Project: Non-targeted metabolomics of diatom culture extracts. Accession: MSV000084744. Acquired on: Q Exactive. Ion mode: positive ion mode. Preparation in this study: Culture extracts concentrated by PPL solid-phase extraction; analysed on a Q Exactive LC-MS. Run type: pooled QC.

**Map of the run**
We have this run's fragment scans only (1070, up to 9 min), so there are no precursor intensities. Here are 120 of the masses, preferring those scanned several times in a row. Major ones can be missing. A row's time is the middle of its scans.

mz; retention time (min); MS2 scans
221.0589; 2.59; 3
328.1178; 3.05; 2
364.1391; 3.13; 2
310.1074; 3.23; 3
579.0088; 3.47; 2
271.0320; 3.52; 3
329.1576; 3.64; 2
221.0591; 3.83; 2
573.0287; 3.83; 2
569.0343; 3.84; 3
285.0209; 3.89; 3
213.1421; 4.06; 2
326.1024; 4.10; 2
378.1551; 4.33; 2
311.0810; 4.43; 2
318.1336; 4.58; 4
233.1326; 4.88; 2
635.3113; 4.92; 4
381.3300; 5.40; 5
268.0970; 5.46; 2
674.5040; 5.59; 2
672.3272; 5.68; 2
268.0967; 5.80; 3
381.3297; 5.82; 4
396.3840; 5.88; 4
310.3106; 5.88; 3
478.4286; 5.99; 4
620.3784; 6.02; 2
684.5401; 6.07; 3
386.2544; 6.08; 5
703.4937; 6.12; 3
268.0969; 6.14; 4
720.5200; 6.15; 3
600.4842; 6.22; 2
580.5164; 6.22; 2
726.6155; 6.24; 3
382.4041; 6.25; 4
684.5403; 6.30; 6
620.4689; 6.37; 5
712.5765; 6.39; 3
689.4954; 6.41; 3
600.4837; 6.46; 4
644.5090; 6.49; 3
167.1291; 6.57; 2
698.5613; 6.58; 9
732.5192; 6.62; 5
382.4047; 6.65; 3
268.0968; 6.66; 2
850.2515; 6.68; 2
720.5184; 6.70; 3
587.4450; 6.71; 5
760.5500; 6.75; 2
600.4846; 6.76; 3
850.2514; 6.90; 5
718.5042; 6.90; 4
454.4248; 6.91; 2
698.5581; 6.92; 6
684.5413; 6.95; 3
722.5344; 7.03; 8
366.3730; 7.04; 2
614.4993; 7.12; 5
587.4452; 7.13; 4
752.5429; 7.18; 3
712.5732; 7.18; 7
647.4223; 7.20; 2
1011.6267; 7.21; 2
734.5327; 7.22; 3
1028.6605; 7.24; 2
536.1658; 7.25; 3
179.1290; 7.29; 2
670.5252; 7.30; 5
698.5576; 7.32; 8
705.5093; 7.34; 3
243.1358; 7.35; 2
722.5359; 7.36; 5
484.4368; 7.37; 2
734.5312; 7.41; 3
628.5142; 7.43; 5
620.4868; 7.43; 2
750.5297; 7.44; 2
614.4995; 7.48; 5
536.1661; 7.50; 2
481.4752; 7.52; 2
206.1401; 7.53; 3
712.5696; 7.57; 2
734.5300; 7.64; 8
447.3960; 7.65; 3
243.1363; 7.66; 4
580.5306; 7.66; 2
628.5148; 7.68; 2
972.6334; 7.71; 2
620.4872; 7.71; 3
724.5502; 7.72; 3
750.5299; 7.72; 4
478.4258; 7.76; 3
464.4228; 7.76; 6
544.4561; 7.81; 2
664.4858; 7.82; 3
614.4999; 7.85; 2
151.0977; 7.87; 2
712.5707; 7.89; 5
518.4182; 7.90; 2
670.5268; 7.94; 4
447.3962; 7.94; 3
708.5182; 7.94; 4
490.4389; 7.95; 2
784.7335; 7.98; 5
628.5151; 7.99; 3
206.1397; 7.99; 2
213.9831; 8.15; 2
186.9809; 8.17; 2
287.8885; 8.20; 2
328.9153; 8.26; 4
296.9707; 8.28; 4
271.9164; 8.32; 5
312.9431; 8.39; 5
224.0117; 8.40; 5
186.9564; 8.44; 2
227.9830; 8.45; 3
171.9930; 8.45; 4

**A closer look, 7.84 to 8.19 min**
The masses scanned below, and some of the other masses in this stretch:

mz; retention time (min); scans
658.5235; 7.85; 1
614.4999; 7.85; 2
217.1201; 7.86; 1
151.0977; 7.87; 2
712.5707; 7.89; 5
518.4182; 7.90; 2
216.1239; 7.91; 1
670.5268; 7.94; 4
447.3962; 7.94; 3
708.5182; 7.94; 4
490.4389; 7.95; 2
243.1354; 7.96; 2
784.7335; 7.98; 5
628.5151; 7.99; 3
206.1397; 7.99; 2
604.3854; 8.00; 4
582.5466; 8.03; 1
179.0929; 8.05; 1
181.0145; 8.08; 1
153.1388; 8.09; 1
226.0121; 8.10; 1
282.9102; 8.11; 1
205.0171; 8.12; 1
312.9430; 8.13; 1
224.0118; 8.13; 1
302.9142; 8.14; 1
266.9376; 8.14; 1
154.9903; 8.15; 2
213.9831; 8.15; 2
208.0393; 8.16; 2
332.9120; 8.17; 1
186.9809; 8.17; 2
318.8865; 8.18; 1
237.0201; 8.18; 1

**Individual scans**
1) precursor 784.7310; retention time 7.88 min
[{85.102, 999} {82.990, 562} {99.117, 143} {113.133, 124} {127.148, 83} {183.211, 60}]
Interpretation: By mass alone: 127.148 C9H19+, 113.133 C8H17+, 99.117 C7H15+, 85.102 C6H13+.

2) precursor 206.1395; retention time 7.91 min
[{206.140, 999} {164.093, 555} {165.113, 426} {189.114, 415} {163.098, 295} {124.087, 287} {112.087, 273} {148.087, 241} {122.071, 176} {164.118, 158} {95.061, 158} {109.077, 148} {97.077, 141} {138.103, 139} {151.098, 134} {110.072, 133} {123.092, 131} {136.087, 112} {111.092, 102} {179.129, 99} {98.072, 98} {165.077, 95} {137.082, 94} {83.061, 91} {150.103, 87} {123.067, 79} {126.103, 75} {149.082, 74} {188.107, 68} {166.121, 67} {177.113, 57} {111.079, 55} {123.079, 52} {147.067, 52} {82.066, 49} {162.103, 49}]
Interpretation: The ion is C10H16N5+.
Peak formulas, by exact mass:
82.066 C5H8N+ (C5H8N4 lost)
83.061 C4H7N2+ (C6H9N3 lost)
95.061 C5H7N2+ (C5H9N3 lost)
97.077 C5H9N2+ (C5H7N3 lost)
98.072 C4H8N3+ (C6H8N2 lost)
109.077 C6H9N2+ (C4H7N3 lost)
110.072 C5H8N3+ (C5H8N2 lost)
111.092 C6H11N2+ (C4H5N3 lost)
112.087 C5H10N3+ (C5H6N2 lost)
122.071 C6H8N3+ (C4H8N2 lost)
123.067 C5H7N4+ (C5H9N lost)
123.092 C7H11N2+ (C3H5N3 lost)
124.087 C6H10N3+ (C4H6N2 lost)
126.103 C6H12N3+ (C4H4N2 lost)
136.087 C7H10N3+ (C3H6N2 lost)
137.082 C6H9N4+ (C4H7N lost)
138.103 C7H12N3+ (C3H4N2 lost)
147.067 C7H7N4+ (C3H9N lost)
148.087 C8H10N3+ (C2H6N2 lost)
149.082 C7H9N4+ (C3H7N lost)
150.103 C8H12N3+ (C2H4N2 lost)
151.098 C7H11N4+ (C3H5N lost)
162.103 C9H12N3+ (CH4N2 lost)
163.098 C8H11N4+ (C2H5N lost)
164.093 C7H10N5+ (C3H6 lost)
164.118 C9H14N3+ (CH2N2 lost)
165.113 C8H13N4+ (C2H3N lost)
166.121 C8H14N4+•
179.129 C9H15N4+ (HCN lost)
188.107 C10H12N4+•
189.114 C10H13N4+ (NH3 lost)
206.140 precursor

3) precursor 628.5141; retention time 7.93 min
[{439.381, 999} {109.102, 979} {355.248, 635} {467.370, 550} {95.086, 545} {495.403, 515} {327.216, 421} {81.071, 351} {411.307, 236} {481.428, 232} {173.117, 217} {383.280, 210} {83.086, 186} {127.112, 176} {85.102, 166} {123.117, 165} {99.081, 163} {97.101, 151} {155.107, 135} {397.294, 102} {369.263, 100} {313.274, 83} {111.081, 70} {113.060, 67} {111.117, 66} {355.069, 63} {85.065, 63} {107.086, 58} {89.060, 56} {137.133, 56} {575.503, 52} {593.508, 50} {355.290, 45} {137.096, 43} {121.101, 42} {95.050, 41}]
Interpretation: Tentative composition C36H70NO7+.
Peak formulas, by exact mass:
81.071 C6H9+
83.086 C6H11+
85.065 C5H9O+
85.102 C6H13+
95.050 C6H7O+
95.086 C7H11+
97.101 C7H13+
99.081 C6H11O+
107.086 C8H11+
109.102 C8H13+
111.081 C7H11O+
111.117 C8H15+
113.060 C6H9O2+
121.101 C9H13+
123.117 C9H15+
127.112 C8H15O+
137.096 C9H13O+
137.133 C10H17+
155.107 C9H15O2+
173.117 C9H17O3+
313.274 C19H37O3+
327.216 C18H31O5+
355.248 C20H35O5+
369.263 C21H37O5+
383.280 C22H39O5+
397.294 C23H41O5+
439.381 C27H51O4+ (C9H19NO3 lost)
481.428 C30H57O4+ (C6H13NO3 lost)

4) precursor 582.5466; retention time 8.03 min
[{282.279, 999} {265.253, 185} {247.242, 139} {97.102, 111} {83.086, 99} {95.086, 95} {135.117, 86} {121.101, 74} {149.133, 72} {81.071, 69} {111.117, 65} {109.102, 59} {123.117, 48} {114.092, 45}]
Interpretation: The ion is C36H72NO4+.
Peak formulas, by exact mass:
81.071 C6H9+
83.086 C6H11+
95.086 C7H11+
97.102 C7H13+
109.102 C8H13+
111.117 C8H15+
114.092 C6H12NO+
121.101 C9H13+
123.117 C9H15+
135.117 C10H15+
149.133 C11H17+
247.242 C18H31+
265.253 C18H33O+
282.279 C18H36NO+

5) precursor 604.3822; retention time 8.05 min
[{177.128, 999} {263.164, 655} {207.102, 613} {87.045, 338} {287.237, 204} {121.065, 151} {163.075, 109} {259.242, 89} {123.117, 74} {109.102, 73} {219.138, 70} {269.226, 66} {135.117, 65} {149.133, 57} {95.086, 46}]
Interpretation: [M+NH4]+ of C34H50O8, probably Cc1cc(CCC(=O)OCCOCCOCCOC(=O)CCc2cc(C)c(O)c(C(C)(C)C)c2)cc(C(C)(C)C)c1O.
Candidates for C34H50O8 [M+NH4]+, with the chance of each:
Cc1cc(CCC(=O)OCCOCCOCCOC(=O)CCc2cc(C)c(O)c(C(C)(C)C)c2)cc(C(C)(C)C)c1O, p=82%
not listed, p=18%
Peak formulas, by exact mass:
87.045 C4H7O2+
95.086 C7H11+
109.102 C8H13+
121.065 C8H9O+
123.117 C9H15+
135.117 C10H15+
149.133 C11H17+
163.075 C10H11O2+
177.128 C12H17O+ (*Cc1cc(C)c(O)c(C(C)(C)C)c1)
207.102 C12H15O3+
219.138 C14H19O2+ (*C(=O)CCc1cc(C)c(O)c(C(C)(C)C)c1)
259.242 C19H31+
263.164 C16H23O3+ (*CCOC(=O)CCc1cc(C)c(O)c(C(C)(C)C)c1)
269.226 C20H29+
287.237 C20H31O+

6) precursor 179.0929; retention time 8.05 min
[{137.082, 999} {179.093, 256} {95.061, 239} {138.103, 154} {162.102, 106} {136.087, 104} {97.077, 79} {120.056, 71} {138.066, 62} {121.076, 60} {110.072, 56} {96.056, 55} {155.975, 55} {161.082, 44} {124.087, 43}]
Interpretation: C8H11N4O+; most likely C8H10N4O as [M+H]+. No structure assigned.
Peak formulas, by exact mass:
95.061 C5H7N2+ (C3H4N2O lost)
96.056 C4H6N3+ (C4H5NO lost)
97.077 C5H9N2+ (C3H2N2O lost)
110.072 C5H8N3+ (C3H3NO lost)
120.056 C6H6N3+ (C2H5NO lost)
121.076 C7H9N2+ (CH2N2O lost)
124.087 C6H10N3+ (C2HNO lost)
136.087 C7H10N3+ (HNCO lost)
137.082 C6H9N4+ (C2H2O lost)
138.066 C6H8N3O+ (C2H3N lost)
161.082 C8H9N4+ (H2O lost)
179.093 precursor

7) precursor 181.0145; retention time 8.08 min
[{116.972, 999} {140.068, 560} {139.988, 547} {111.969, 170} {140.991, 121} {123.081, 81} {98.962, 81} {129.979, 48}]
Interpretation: Likely inorganic or metal-containing ion.

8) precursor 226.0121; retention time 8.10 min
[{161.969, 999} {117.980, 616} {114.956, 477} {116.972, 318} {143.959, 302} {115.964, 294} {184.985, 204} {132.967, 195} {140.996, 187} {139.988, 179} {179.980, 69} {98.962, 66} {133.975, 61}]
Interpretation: Likely inorganic or metal-containing ion.

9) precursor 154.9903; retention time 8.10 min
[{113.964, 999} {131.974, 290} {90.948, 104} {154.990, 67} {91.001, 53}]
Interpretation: Likely inorganic or metal-containing ion.

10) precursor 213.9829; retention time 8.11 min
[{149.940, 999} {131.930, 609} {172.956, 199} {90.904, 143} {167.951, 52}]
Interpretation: Likely inorganic or metal-containing ion.

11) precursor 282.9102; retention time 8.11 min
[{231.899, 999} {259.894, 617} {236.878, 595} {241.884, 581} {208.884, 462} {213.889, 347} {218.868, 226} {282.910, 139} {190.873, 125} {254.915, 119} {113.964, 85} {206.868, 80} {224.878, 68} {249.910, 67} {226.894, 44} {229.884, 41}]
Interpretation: Likely inorganic or metal-containing ion.

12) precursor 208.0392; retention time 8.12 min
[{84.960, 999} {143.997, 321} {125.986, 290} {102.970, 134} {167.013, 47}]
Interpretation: Reads as calcium adduct ion (CaC7H10N3O2+).

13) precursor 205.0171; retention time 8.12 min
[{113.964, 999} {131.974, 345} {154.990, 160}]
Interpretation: Likely inorganic or metal-containing ion.

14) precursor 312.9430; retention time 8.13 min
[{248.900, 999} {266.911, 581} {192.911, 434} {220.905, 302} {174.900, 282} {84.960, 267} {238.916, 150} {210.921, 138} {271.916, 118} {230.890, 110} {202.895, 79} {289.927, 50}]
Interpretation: Likely inorganic or metal-containing ion.

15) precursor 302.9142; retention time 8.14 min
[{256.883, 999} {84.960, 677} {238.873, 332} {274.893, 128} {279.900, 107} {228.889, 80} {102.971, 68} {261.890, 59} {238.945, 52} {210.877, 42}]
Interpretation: Likely inorganic or metal-containing ion.

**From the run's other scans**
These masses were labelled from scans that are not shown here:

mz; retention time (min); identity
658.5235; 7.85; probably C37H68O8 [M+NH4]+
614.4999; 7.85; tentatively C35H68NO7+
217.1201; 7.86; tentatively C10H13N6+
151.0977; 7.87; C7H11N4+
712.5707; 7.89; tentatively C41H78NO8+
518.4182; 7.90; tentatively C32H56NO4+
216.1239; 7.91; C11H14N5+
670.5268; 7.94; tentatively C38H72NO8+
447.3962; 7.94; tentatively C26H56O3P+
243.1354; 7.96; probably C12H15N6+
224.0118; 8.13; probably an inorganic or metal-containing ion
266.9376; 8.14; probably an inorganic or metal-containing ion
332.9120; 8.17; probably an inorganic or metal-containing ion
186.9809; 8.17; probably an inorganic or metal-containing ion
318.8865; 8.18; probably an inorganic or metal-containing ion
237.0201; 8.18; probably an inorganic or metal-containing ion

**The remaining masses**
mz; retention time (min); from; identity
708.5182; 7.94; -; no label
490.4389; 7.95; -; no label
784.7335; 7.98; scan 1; no label
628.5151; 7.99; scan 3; tentatively C36H70NO7+
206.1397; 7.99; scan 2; C10H16N5+
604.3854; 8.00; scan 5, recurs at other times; likely Cc1cc(CCC(=O)OCCOCCOCCOC(=O)CCc2cc(C)c(O)c(C(C)(C)C)c2)cc(C(C)(C)C)c1O, C34H50O8 [M+NH4]+, usually a lab contaminant (perhaps background, or a peak's tail)
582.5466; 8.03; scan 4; C36H72NO4+
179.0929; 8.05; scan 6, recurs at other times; probably C8H10N4O [M+H]+ (perhaps background, or a peak's tail)
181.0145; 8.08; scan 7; probably an inorganic or metal-containing ion
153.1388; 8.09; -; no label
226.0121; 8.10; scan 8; probably an inorganic or metal-containing ion
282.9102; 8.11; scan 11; probably an inorganic or metal-containing ion
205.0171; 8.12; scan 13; probably an inorganic or metal-containing ion
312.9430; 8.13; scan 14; probably an inorganic or metal-containing ion
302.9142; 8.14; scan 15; probably an inorganic or metal-containing ion
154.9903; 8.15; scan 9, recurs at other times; probably an inorganic or metal-containing ion (perhaps background, or a peak's tail)
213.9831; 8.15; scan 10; probably an inorganic or metal-containing ion
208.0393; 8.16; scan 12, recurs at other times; probably a calcium adduct ion (perhaps background, or a peak's tail)